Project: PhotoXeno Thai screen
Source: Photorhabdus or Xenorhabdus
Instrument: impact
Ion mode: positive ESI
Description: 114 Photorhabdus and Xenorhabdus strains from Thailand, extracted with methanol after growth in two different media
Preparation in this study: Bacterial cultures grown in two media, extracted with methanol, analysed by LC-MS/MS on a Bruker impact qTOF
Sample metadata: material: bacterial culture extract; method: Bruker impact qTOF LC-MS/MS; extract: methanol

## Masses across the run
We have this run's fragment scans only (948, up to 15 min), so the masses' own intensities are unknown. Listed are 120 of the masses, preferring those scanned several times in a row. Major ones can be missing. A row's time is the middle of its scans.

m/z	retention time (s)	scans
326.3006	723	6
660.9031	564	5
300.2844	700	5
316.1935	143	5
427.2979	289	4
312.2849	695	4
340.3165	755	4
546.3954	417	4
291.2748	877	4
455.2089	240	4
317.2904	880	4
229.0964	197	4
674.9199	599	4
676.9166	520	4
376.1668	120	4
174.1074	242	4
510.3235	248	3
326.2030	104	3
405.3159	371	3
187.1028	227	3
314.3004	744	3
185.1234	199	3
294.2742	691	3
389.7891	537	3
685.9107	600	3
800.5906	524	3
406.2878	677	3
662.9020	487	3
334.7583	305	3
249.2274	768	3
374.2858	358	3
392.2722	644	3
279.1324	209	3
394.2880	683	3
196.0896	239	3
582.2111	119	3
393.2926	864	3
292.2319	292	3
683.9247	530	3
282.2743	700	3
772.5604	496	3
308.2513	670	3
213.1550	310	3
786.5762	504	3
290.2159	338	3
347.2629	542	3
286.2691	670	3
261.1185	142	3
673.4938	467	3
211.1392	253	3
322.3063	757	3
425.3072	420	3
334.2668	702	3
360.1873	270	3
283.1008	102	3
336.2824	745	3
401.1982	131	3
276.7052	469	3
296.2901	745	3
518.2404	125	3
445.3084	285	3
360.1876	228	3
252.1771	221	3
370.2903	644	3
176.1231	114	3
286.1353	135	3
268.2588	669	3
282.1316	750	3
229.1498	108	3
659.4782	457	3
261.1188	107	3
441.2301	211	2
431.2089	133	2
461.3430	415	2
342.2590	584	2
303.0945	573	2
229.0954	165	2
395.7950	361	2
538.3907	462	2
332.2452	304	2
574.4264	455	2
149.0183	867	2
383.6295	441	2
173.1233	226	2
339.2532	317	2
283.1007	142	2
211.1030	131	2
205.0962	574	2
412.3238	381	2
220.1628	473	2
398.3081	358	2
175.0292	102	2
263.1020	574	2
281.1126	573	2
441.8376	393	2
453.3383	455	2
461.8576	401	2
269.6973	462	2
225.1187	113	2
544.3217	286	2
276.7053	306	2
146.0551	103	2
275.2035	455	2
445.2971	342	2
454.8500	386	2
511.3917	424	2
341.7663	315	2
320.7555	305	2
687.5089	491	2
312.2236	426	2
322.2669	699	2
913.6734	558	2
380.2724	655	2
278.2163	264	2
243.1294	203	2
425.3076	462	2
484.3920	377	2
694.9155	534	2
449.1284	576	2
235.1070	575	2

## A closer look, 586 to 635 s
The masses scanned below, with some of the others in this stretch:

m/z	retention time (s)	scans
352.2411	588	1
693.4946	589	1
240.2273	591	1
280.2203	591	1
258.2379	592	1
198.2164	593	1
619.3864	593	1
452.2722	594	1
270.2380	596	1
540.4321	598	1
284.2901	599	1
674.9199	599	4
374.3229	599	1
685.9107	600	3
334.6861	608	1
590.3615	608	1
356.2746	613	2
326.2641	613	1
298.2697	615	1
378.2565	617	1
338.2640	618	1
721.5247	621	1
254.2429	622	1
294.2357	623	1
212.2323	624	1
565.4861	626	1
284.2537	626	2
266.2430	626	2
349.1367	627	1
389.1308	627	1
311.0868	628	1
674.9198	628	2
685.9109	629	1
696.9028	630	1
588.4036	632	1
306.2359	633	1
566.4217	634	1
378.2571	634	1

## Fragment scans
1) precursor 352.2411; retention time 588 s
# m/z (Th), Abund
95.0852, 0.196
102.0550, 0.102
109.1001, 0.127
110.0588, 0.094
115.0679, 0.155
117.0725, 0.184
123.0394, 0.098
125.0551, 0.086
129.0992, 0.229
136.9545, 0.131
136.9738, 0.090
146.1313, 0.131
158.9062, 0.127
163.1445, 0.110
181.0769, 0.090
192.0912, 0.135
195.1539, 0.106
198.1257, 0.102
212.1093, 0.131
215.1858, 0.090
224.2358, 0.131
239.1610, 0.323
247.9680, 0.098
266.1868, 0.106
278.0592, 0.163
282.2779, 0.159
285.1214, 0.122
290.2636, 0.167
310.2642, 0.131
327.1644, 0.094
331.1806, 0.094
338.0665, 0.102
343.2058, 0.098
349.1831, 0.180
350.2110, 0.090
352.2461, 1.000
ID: Ion formula probably C18H35NNaO4+. This ion alone may not settle the call.

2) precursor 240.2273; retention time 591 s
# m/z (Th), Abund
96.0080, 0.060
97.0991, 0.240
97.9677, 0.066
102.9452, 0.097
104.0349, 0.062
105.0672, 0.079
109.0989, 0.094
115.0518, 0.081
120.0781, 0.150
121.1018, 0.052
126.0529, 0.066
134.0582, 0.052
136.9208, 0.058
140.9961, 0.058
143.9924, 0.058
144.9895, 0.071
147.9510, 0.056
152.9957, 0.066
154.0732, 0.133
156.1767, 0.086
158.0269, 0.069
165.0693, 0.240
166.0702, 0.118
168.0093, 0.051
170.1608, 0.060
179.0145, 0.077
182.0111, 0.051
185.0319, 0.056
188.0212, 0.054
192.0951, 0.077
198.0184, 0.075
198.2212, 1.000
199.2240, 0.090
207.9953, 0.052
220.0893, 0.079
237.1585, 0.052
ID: Small ions: 97.0991 C7H13+. No confident formula. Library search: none.

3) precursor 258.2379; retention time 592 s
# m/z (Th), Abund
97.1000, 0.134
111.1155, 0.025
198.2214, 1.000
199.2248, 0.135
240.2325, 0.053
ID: Ion formula probably C15H32NO2+. This ion alone may not settle the call. Confidence 0.73.
Annotated peaks:
- 97.1000 = C7H13+ loss of C8H19NO2
- 198.2214 = C13H28N+ loss of C2H4O2
- 240.2325 = C15H30NO+ loss of H2O

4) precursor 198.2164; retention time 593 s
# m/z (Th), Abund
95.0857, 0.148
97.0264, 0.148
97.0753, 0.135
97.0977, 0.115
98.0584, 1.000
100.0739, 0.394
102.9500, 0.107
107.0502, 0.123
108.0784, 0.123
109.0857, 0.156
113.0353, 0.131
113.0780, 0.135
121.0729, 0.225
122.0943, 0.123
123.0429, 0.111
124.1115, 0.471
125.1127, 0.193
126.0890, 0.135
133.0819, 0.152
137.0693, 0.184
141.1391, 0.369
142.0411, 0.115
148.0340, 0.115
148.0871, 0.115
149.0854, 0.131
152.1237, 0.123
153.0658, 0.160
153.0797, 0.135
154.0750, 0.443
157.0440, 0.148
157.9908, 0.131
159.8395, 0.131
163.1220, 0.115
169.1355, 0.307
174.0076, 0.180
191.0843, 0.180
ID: No confident formula. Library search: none.

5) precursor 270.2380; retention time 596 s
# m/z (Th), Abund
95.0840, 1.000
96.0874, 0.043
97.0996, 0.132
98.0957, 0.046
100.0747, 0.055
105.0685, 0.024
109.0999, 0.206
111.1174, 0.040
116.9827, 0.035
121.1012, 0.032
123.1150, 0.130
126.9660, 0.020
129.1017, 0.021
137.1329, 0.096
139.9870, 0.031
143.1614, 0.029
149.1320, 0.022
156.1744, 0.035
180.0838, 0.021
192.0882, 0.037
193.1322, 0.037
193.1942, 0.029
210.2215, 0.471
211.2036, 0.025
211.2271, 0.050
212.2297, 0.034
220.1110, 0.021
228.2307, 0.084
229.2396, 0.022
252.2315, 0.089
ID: Ion formula probably C16H32NO2+. A better scan would help confirm this. Confidence 0.63.
Annotated peaks:
- 95.0840 = C7H11+ loss of C9H21NO2
- 97.0996 = C7H13+ loss of C9H19NO2
- 98.0957 = C6H12N+ loss of C10H20O2
- 100.0747 = C5H10NO+ loss of C11H22O
- 109.0999 = C8H13+ loss of C8H19NO2
- 111.1174 = C8H15+ loss of C8H17NO2
- 123.1150 = C9H15+ loss of C7H17NO2
- 137.1329 = C10H17+ loss of C6H15NO2
- 210.2215 = C14H28N+ loss of C2H4O2
- 228.2307 = C14H30NO+ loss of C2H2O
- 252.2315 = C16H30NO+ loss of H2O

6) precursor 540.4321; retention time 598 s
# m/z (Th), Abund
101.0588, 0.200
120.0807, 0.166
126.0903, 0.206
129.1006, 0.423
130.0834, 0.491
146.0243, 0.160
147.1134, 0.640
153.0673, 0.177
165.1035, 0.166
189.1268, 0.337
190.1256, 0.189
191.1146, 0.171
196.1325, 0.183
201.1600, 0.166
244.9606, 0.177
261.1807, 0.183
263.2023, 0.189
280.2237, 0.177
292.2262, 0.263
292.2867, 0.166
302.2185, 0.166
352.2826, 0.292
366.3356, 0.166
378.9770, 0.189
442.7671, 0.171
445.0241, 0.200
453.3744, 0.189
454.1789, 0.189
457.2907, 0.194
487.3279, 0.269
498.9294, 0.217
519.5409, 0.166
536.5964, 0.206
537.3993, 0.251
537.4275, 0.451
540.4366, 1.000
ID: Ion formula probably C30H58N3O5+. A better scan would help confirm this. Confidence 0.73.
Annotated peaks:
- 101.0588 = C5H9O2+
- 120.0807 = C8H10N+
- 126.0903 = C7H12NO+
- 147.1134 = C6H15N2O2+
- 153.0673 = C12H9+
- 189.1268 = C13H17O+
- 196.1325 = C11H18NO2+
- 201.1600 = C10H21N2O2+
- 292.2262 = C18H30NO2+
- 366.3356 = C23H44NO2+ loss of C7H14N2O3
- 540.4366 = C30H58N3O5+ precursor

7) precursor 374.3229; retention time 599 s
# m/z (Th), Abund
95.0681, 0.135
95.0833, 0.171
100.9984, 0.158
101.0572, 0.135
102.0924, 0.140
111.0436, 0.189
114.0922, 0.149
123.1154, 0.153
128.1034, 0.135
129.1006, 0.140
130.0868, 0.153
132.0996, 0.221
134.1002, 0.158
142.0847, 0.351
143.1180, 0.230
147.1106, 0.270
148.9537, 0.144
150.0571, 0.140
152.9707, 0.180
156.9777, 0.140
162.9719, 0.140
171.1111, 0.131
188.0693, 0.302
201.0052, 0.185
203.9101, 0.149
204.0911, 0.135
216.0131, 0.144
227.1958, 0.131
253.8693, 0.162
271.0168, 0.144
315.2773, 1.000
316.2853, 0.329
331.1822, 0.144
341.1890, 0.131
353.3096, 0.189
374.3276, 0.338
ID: Small ions: 147.1106 C6H15N2O2+, 102.0924 C5H12NO+. Ranked ion formulas (unconfirmed): C21H44NO4+ 0.38. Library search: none.

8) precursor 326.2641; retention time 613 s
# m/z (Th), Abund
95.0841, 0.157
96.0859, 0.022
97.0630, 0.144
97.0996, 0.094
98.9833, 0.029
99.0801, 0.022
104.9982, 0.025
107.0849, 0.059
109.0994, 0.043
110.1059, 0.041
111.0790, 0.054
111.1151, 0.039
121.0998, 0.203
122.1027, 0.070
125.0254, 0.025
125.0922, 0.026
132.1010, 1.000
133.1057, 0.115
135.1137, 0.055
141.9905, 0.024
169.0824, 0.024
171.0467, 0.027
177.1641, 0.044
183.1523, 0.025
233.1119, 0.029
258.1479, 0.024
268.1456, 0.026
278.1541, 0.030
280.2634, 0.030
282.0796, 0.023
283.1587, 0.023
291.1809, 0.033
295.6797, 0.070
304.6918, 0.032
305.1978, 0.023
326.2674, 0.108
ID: Ion formula probably C19H36NO3+. A better scan would help confirm this. Confidence 0.86.
Annotated peaks:
- 95.0841 = C7H11+
- 97.0630 = C6H9O+
- 97.0996 = C7H13+
- 107.0849 = C8H11+
- 109.0994 = C8H13+
- 111.0790 = C7H11O+
- 121.0998 = C9H13+
- 132.1010 = C6H14NO2+ loss of C13H22O
- 177.1641 = C13H21+ loss of C6H15NO3
- 326.2674 = C19H36NO3+ precursor

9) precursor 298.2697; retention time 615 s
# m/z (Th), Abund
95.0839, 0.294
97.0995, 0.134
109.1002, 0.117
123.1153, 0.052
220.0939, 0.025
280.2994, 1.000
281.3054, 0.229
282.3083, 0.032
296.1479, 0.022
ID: Ion formula probably C18H36NO2+. A better scan would help confirm this. Some main peaks are unassigned, so the spectrum may be mixed.

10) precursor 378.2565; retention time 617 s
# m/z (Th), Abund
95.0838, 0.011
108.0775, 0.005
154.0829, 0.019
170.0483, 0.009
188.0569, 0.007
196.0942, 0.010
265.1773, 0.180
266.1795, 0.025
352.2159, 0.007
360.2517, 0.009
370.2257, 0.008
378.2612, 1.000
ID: Ion C20H37NNaO4+, likely [M+Na]+ of C20H37NO4; structure open. Confidence 0.88. Likely class: Carboxylic acids and derivatives. This ion alone may not settle the call.
Annotated peaks:
- 154.0829 = C6H13NNaO2+
- 360.2517 = C20H35NNaO3+ loss of H2O
- 378.2612 = C20H37NNaO4+ precursor

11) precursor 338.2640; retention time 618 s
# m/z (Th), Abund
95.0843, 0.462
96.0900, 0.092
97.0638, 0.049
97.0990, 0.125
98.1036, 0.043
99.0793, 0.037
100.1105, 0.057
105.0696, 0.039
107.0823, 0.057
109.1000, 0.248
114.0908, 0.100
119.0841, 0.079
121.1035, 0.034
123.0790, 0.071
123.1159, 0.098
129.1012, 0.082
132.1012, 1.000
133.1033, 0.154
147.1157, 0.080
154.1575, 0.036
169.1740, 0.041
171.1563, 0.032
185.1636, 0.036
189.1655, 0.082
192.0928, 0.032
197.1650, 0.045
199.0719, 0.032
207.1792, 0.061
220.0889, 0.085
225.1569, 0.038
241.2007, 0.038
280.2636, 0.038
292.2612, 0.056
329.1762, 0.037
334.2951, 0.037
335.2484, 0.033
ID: Ion C20H36NO3+, likely [M+H]+ of C20H35NO3; structure open. Confidence 0.71.
Annotated peaks:
- 95.0843 = C7H11+
- 97.0638 = C6H9O+
- 97.0990 = C7H13+
- 100.1105 = C6H14N+
- 109.1000 = C8H13+
- 114.0908 = C6H12NO+
- 119.0841 = C9H11+
- 123.0790 = C8H11O+
- 123.1159 = C9H15+
- 132.1012 = C6H14NO2+
- 147.1157 = C11H15+ loss of C9H21NO3
- 292.2612 = C19H34NO+ loss of CH2O2

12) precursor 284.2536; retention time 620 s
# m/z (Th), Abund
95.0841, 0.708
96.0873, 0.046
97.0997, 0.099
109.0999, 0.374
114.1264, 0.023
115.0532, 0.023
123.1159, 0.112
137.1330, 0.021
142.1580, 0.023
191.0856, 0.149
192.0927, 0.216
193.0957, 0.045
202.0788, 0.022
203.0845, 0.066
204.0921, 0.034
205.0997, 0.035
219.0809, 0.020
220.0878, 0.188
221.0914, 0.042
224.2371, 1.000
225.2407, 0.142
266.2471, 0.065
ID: Ion formula probably C17H34NO2+. A better scan would help confirm this. Confidence 0.84.
Annotated peaks:
- 95.0841 = C7H11+ loss of C10H23NO2
- 97.0997 = C7H13+ loss of C10H21NO2
- 109.0999 = C8H13+ loss of C9H21NO2
- 123.1159 = C9H15+ loss of C8H19NO2
- 224.2371 = C15H30N+ loss of C2H4O2
- 266.2471 = C17H32NO+ loss of H2O

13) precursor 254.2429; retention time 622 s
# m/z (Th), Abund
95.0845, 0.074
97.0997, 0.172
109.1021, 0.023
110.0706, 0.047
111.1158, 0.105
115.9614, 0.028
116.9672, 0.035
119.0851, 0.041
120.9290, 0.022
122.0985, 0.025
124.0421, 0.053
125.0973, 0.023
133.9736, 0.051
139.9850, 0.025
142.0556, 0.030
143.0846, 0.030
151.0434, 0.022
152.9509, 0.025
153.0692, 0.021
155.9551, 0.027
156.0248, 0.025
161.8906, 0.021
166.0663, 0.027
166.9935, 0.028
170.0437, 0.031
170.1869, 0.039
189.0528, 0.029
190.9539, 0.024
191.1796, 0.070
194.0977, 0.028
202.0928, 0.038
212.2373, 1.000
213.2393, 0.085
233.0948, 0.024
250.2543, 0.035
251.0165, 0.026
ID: Ion C16H32NO+, likely [M+H]+ of C16H31NO; structure open. A better scan would help confirm this. Confidence 0.76.
Annotated peaks:
- 95.0845 = C7H11+ loss of C9H21NO
- 97.0997 = C7H13+ loss of C9H19NO
- 111.1158 = C8H15+ loss of C8H17NO
- 119.0851 = C9H11+
- 191.1796 = C14H23+
- 212.2373 = C14H30N+ loss of C2H2O

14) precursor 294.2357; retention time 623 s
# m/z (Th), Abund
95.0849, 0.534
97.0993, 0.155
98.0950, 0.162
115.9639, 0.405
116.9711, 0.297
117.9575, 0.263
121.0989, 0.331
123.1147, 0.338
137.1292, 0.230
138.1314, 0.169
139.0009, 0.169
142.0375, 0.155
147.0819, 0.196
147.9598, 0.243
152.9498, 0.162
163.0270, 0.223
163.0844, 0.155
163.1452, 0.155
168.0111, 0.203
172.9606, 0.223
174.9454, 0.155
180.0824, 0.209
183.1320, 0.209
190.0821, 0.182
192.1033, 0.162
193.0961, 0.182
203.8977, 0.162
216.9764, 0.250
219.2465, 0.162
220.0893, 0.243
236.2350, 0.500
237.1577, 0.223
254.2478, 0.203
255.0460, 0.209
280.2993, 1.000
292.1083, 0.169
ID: Small ions: 98.0950 C6H12N+, 97.0993 C7H13+. No confident formula. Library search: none.

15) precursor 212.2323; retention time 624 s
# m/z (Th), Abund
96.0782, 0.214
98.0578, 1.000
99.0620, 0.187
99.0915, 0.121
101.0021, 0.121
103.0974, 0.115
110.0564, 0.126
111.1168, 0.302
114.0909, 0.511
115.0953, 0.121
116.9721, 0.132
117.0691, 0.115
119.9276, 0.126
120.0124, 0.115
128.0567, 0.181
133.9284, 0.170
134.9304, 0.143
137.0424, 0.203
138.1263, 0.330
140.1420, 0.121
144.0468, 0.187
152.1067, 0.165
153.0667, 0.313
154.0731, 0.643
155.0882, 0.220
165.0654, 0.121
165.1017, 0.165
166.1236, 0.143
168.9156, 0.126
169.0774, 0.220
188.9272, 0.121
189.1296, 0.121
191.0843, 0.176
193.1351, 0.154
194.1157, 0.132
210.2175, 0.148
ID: No confident formula. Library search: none.

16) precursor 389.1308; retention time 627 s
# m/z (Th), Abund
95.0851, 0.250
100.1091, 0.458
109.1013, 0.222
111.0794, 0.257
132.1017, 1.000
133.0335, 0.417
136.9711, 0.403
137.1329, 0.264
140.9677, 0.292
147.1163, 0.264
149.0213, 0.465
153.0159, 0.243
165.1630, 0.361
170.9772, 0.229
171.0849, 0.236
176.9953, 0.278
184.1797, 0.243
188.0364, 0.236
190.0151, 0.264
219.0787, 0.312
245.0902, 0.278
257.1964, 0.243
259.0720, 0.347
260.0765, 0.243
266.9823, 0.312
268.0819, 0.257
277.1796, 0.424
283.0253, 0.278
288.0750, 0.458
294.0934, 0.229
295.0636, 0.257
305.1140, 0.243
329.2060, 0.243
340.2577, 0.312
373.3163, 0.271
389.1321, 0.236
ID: Small ions: 137.1329 C10H17+, 109.1013 C8H13+. No confident formula. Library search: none.

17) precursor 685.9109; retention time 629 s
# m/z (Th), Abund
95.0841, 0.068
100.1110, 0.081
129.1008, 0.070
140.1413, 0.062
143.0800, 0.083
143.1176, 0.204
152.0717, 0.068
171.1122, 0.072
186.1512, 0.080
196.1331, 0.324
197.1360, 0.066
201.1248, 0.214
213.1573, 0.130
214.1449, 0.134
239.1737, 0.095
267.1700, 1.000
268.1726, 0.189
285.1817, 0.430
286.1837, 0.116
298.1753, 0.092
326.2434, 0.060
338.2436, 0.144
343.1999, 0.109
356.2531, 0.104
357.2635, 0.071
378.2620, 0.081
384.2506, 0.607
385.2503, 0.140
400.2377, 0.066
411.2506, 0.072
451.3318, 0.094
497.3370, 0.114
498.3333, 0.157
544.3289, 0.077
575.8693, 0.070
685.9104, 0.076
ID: Small ions: 140.1413 C9H18N+, 100.1110 C6H14N+. No confident formula. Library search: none.

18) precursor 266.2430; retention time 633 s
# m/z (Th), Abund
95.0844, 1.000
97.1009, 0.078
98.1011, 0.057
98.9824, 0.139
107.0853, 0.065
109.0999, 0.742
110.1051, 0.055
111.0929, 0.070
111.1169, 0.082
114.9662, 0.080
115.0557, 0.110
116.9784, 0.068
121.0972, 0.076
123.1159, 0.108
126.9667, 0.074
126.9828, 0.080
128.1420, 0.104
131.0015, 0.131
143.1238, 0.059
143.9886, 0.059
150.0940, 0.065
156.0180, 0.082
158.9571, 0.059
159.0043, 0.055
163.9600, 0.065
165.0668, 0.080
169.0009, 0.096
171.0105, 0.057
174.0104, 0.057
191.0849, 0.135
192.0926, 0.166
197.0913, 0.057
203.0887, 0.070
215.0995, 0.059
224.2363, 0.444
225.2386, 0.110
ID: Ion formula probably C17H32NO+. A better scan would help confirm this. Confidence 0.73.
Annotated peaks:
- 95.0844 = C7H11+ loss of C10H21NO
- 97.1009 = C7H13+ loss of C10H19NO
- 107.0853 = C8H11+ loss of C9H21NO
- 109.0999 = C8H13+ loss of C9H19NO
- 111.1169 = C8H15+ loss of C9H17NO
- 123.1159 = C9H15+ loss of C8H17NO
- 128.1420 = C8H18N+ loss of C9H14O
- 224.2363 = C15H30N+ loss of C2H2O

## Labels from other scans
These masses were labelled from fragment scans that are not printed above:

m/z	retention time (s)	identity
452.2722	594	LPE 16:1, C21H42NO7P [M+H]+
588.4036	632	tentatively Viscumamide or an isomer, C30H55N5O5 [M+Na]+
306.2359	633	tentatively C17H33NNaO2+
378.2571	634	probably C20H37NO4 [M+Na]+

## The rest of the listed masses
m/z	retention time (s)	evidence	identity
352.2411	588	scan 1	tentatively C18H35NNaO4+
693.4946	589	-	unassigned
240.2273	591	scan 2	unassigned
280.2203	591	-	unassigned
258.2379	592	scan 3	tentatively C15H32NO2+
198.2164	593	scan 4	unassigned
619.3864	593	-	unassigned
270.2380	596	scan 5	tentatively C16H32NO2+
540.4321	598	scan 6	tentatively C30H58N3O5+
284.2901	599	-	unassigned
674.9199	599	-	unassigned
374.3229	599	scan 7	unassigned
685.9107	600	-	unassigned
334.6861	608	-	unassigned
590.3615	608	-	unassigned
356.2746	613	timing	probably [M+H]+ of the molecule that gives 378.2565 (C20H37NO4)
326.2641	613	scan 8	tentatively C19H36NO3+
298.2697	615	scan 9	tentatively C18H36NO2+ (the spectrum may be mixed)
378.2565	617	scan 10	probably C20H37NO4 [M+Na]+
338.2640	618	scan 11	probably C20H35NO3 [M+H]+
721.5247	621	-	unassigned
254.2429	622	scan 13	probably C16H31NO [M+H]+
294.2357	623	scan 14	unassigned
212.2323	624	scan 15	unassigned
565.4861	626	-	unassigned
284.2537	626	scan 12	tentatively C17H34NO2+
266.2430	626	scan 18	tentatively C17H32NO+
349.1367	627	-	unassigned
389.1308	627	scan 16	unassigned
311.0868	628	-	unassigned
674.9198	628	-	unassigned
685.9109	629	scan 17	unassigned
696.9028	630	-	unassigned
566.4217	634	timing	probably [M+H]+ of the molecule that gives 588.4036 (tentatively Viscumamide or an isomer)

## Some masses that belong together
- At 617 s, 2 masses probably come from one molecule, C20H37NO4: 378.2565 [M+Na]+ and 356.2746 [M+H]+.
- At 632 s, 2 masses probably come from one molecule, tentatively Viscumamide or an isomer (C30H55N5O5): 588.4036 [M+Na]+ and 566.4217 [M+H]+.